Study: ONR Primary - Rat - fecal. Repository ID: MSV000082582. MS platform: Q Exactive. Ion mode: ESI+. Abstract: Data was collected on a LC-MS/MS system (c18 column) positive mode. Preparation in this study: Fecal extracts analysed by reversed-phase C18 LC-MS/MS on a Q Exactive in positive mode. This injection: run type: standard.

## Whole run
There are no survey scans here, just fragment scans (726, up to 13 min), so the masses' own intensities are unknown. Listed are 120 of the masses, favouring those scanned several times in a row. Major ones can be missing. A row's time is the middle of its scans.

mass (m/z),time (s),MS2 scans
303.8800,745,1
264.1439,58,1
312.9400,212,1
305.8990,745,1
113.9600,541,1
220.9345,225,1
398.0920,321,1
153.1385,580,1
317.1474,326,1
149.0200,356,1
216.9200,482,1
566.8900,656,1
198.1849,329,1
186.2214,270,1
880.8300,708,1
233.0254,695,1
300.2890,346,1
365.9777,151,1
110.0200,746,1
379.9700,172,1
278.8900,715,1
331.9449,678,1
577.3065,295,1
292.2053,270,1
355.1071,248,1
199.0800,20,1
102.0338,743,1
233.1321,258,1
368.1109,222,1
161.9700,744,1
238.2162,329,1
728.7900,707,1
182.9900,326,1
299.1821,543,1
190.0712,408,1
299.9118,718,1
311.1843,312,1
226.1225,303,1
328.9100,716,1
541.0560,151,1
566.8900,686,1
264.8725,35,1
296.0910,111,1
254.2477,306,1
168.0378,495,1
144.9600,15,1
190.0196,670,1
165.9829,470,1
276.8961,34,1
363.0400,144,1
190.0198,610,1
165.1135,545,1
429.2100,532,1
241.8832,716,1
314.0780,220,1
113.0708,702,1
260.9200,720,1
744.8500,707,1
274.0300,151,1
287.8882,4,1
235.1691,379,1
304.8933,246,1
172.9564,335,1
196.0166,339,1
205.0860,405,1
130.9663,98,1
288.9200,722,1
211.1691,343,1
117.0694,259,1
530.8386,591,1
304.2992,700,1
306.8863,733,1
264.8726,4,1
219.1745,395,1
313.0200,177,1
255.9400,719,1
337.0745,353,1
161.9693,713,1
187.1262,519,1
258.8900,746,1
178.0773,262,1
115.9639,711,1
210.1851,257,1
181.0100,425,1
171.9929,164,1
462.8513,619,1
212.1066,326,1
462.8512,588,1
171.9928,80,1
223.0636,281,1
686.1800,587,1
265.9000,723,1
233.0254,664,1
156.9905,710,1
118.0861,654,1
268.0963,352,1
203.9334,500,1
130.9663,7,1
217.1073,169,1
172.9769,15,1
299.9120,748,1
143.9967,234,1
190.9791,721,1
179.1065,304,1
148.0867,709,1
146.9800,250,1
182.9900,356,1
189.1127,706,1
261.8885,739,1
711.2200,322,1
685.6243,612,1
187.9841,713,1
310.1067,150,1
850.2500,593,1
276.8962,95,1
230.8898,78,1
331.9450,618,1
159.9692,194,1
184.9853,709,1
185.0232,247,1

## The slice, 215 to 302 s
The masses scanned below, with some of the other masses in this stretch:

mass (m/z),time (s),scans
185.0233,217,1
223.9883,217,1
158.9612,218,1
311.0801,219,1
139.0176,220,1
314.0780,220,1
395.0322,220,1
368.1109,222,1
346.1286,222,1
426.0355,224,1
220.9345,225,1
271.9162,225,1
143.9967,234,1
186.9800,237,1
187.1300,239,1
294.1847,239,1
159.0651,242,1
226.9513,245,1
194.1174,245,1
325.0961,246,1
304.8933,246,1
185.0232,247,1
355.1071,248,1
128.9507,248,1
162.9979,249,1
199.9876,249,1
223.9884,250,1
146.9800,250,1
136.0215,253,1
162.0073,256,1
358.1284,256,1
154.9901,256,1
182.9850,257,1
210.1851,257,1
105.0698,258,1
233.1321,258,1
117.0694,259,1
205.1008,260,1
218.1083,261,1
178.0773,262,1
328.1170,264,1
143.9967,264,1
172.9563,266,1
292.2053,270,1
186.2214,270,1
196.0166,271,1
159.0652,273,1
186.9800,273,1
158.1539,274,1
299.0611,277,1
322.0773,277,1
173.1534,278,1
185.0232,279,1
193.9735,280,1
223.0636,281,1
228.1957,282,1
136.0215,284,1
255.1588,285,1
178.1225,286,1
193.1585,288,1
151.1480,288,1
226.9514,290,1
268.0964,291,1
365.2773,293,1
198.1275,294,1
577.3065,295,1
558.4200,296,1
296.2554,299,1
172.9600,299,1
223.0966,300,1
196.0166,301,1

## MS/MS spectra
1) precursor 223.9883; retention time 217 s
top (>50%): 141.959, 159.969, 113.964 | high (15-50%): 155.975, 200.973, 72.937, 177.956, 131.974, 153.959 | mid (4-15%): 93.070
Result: Likely inorganic or metal-containing ion.

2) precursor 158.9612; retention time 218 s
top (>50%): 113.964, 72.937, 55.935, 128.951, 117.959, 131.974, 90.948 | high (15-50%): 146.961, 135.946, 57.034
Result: Likely inorganic or metal-containing ion.

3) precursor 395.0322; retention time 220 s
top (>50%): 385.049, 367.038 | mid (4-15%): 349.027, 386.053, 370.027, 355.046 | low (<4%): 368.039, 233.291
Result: Losses from the precursor: CO to 367.038, CH2O2 to 349.027. No confident formula. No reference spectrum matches.

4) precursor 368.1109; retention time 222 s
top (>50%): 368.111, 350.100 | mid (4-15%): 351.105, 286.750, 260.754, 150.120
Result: C18H19NNaO6+; most likely C18H19NO6 as [M+Na]+. No structure assigned. This ion alone may not settle the call.
Annotated peaks: 368.111 C18H19NNaO6+ (precursor); 350.100 C18H17NNaO5+ (loss of H2O)

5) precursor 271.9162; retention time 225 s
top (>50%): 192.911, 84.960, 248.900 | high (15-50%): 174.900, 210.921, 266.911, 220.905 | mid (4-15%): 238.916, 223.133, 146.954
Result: Likely inorganic or metal-containing ion.

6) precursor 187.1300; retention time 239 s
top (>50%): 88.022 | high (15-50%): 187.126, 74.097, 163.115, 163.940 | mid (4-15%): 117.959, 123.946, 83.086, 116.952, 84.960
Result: No confident formula. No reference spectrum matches.

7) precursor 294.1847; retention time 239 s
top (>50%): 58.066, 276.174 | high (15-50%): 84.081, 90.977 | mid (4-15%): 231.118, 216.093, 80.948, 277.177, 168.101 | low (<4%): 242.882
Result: [M+H]+ of C20H23NO; best candidate, uncertain: E-10-Hydroxyamitriptyline, CN(C)CCC=C1c2ccccc2CC(O)c2ccccc21.
Annotated peaks: 276.174 C20H22N+ (loss of H2O); 231.118 C18H15+; 84.081 C5H10N+; 58.066 C3H8N+
Chance of each structure for C20H23NO [M+H]+: E-10-Hydroxyamitriptyline, CN(C)CCC=C1c2ccccc2CC(O)c2ccccc21 (69%); CN(C)CCCC1(O)c2ccccc2C=Cc2ccccc21 (7%); none of these (24%)

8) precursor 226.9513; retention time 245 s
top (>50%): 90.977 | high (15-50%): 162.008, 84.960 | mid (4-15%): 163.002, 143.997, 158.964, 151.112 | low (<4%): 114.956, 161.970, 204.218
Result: Likely salt cluster ion.

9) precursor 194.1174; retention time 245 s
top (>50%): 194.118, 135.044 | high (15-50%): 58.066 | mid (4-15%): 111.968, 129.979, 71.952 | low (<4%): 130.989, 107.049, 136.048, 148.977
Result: C11H16NO2+; most likely C11H16NO2 as [M]+. No structure assigned.
Annotated peaks: 194.118 C11H16NO2+ (precursor); 135.044 C8H7O2+ (loss of C3H9N); 107.049 C7H7O+ (loss of C4H9NO); 58.066 C3H8N+
Chance of each structure for C11H16NO2 [M]+: (4-carboxyphenyl)methyl-trimethylazanium, C[N+](C)(C)Cc1ccc(C(=O)O)cc1 (48%); (3-carboxyphenyl)methyl-trimethylazanium, C[N+](C)(C)Cc1cccc(C(=O)O)c1 (3%); none of these (49%)

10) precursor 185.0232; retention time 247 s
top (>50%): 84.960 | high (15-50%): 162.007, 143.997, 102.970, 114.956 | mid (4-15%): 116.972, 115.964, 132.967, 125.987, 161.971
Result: Probably not a sample metabolite as such: calcium adduct ion, CaC5H9N2O3+.

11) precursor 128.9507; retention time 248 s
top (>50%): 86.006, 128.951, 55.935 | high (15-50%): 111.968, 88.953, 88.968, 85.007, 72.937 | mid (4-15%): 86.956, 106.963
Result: Likely inorganic or metal-containing ion.

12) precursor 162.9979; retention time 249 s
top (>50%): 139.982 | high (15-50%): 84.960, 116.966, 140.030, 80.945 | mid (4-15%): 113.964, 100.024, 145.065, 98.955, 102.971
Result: Likely inorganic or metal-containing ion.

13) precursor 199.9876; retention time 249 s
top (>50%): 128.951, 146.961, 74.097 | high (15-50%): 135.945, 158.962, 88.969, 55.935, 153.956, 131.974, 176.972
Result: Likely inorganic or metal-containing ion.

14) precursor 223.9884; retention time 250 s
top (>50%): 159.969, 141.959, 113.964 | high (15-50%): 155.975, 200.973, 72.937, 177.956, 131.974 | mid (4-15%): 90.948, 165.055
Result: Likely inorganic or metal-containing ion.

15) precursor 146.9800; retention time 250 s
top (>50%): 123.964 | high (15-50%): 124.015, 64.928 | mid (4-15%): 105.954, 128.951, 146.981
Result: Likely inorganic or metal-containing ion. This scan alone may not settle the call.

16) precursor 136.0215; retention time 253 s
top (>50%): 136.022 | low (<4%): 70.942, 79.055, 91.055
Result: Ion formula probably C7H6NS+.

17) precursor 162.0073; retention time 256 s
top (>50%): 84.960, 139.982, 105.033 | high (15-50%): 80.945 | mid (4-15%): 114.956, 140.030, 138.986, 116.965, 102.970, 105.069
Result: Likely inorganic or metal-containing ion. This scan alone may not settle the call.

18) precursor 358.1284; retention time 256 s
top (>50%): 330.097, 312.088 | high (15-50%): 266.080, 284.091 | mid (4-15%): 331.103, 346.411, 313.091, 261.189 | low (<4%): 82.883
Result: C19H20NO6+; most likely C19H19NO6 as [M+H]+. No structure assigned.
Annotated peaks: 330.097 C17H16NO6+ (loss of C2H4); 312.088 C17H14NO5+ (loss of C2H6O); 284.091 C16H14NO4+ (loss of C3H6O2); 266.080 C16H12NO3+ (loss of C3H8O3)
Chance of each structure for C19H19NO6 [M+H]+: CCOC(=O)c1cn2c(cc1=O)-c1cc3c(cc1CC2)OCC(O)CO3 (10%); none of these (90%)

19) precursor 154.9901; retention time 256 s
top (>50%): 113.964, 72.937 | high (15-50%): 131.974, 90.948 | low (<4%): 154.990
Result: Likely inorganic or metal-containing ion.

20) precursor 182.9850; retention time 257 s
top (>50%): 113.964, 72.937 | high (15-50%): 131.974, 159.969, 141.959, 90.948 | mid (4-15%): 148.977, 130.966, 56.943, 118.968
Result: Likely inorganic or metal-containing ion.

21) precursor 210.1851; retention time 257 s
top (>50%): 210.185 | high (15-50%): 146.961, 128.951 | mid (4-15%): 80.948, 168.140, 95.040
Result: Likely inorganic or metal-containing ion. This scan alone may not settle the call.

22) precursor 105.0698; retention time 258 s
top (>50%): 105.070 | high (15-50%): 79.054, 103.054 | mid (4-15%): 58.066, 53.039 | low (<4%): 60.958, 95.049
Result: Ion formula C8H9+; adduct and structure open.

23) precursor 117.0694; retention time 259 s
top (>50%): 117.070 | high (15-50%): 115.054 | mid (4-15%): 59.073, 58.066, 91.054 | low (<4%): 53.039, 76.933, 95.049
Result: Ion formula C9H9+; adduct and structure open.

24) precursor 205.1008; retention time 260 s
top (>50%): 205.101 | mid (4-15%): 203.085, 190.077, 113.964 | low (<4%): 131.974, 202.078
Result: Ion formula C16H13+; adduct and structure open.

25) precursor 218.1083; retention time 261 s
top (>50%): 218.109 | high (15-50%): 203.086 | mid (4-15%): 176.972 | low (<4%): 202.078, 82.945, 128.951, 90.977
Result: Candidate ion formulas, none certain: C12H13FN3+ 0.13. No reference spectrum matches.

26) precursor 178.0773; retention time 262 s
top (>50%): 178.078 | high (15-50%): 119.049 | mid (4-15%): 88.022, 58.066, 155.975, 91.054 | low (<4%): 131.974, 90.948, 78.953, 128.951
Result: No confident formula. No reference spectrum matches.

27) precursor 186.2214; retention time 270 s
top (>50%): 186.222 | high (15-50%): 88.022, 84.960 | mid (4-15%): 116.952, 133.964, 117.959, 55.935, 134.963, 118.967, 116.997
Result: Ion formula probably C12H28N+.

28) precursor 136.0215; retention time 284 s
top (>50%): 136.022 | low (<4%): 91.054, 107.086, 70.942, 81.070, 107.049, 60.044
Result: Ion formula probably C7H6NS+.

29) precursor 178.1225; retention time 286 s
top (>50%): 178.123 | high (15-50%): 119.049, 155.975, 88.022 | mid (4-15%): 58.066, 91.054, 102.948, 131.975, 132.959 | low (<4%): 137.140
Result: Ion formula C11H16NO+; adduct and structure open.
Annotated peaks: 178.123 C11H16NO+ (precursor); 119.049 C8H7O+ (loss of C3H9N); 91.054 C7H7+ (loss of C4H9NO); 58.066 C3H8N+
Chance of each structure for C11H16NO [M]+: trimethyl(phenacyl)azanium, C[N+](C)(C)CC(=O)c1ccccc1 (23%); (3-formylphenyl)methyl-trimethylazanium, C[N+](C)(C)Cc1cccc(C=O)c1 (18%); (2-formylphenyl)methyl-trimethylazanium, C[N+](C)(C)Cc1ccccc1C=O (17%); (4-formylphenyl)methyl-trimethylazanium, C[N+](C)(C)Cc1ccc(C=O)cc1 (4%); none of these (38%)

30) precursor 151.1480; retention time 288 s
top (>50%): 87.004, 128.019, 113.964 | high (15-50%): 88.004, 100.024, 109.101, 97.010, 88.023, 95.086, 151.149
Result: Ion formula probably C11H19+. Some main peaks are unassigned, so the spectrum may be mixed.

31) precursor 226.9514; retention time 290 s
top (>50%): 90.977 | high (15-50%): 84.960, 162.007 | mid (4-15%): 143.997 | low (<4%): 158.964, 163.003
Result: Likely salt cluster ion.

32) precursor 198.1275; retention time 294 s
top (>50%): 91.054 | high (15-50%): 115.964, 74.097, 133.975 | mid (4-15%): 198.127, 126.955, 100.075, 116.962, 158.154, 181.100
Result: Ion formula C14H16N+; adduct and structure open.

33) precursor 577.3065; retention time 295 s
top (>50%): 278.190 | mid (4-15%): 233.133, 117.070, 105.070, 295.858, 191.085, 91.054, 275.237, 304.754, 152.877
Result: No confident formula. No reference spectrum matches.

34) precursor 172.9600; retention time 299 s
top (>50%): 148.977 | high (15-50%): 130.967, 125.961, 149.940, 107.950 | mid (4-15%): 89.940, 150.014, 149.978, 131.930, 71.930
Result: Likely inorganic or metal-containing ion.

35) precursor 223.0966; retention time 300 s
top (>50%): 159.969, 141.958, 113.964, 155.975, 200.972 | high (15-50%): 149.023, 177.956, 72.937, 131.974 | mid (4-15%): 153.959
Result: C12H15O4+; most likely C12H14O4 as [M+H]+. No structure assigned. Some main peaks are unassigned, so the spectrum may be mixed.

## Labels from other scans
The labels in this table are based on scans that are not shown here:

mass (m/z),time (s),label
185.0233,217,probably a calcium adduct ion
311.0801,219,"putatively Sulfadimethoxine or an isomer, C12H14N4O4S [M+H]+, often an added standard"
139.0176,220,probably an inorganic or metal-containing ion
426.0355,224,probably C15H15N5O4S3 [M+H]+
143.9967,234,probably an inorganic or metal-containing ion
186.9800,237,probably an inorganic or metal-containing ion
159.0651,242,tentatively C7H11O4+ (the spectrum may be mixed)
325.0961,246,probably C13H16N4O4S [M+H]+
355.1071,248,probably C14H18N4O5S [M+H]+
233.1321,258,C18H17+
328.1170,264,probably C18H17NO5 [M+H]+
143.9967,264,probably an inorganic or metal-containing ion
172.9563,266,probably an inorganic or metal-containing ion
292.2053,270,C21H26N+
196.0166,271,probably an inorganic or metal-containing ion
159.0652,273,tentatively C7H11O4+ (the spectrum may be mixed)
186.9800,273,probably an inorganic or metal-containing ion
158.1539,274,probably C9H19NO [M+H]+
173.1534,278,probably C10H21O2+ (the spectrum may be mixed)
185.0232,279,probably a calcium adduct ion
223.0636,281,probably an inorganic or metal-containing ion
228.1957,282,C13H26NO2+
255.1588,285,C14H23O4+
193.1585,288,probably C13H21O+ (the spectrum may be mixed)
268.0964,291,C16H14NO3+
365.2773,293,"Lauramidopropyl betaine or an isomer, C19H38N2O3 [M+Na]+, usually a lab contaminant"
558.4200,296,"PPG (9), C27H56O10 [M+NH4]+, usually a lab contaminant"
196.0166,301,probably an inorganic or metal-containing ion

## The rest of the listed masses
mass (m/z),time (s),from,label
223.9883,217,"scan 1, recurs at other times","probably an inorganic or metal-containing ion (perhaps background, or a peak's tail)"
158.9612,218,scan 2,probably an inorganic or metal-containing ion
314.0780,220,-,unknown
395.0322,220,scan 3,unknown
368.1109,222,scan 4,probably C18H19NO6 [M+Na]+
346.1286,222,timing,probably [M+H]+ of the molecule that gives 368.1109 (C18H19NO6)
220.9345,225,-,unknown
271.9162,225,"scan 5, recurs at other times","probably an inorganic or metal-containing ion (perhaps background, or a peak's tail)"
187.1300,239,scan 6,unknown
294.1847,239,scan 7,"tentatively E-10-Hydroxyamitriptyline, C20H23NO [M+H]+"
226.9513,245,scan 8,probably a salt cluster ion
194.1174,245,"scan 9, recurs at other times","probably C11H16NO2 [M]+ (perhaps background, or a peak's tail)"
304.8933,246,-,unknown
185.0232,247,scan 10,probably a calcium adduct ion
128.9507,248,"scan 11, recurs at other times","probably an inorganic or metal-containing ion (perhaps background, or a peak's tail)"
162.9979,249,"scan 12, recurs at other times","probably an inorganic or metal-containing ion (perhaps background, or a peak's tail)"
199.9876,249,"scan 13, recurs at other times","probably an inorganic or metal-containing ion (perhaps background, or a peak's tail)"
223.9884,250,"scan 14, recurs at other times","probably an inorganic or metal-containing ion (perhaps background, or a peak's tail)"
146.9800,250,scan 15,probably an inorganic or metal-containing ion
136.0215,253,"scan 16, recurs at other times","tentatively C7H6NS+ (perhaps background, or a peak's tail)"
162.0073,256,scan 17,probably an inorganic or metal-containing ion
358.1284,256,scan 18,probably C19H19NO6 [M+H]+
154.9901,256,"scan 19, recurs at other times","probably an inorganic or metal-containing ion (perhaps background, or a peak's tail)"
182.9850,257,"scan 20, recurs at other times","probably an inorganic or metal-containing ion (perhaps background, or a peak's tail)"
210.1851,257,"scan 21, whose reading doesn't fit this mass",unknown
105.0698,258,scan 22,probably C8H9+
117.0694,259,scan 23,probably C9H9+
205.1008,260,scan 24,probably C16H13+
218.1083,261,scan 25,unknown
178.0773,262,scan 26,unknown
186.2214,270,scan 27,tentatively C12H28N+
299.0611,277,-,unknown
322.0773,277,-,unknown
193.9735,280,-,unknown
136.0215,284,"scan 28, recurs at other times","tentatively C7H6NS+ (perhaps background, or a peak's tail)"
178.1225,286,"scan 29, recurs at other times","C11H16NO+ (perhaps background, or a peak's tail)"
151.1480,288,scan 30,tentatively C11H19+ (the spectrum may be mixed)
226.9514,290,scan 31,probably a salt cluster ion
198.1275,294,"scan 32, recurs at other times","probably C14H16N+ (perhaps background, or a peak's tail)"
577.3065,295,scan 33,unknown
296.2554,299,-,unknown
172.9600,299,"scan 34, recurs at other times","probably an inorganic or metal-containing ion (perhaps background, or a peak's tail)"
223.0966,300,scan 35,probably C12H14O4 [M+H]+ (the spectrum may be mixed)

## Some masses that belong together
- At 222 s, 2 masses probably come from one molecule, C18H19NO6: 368.1109 [M+Na]+ and 346.1286 [M+H]+.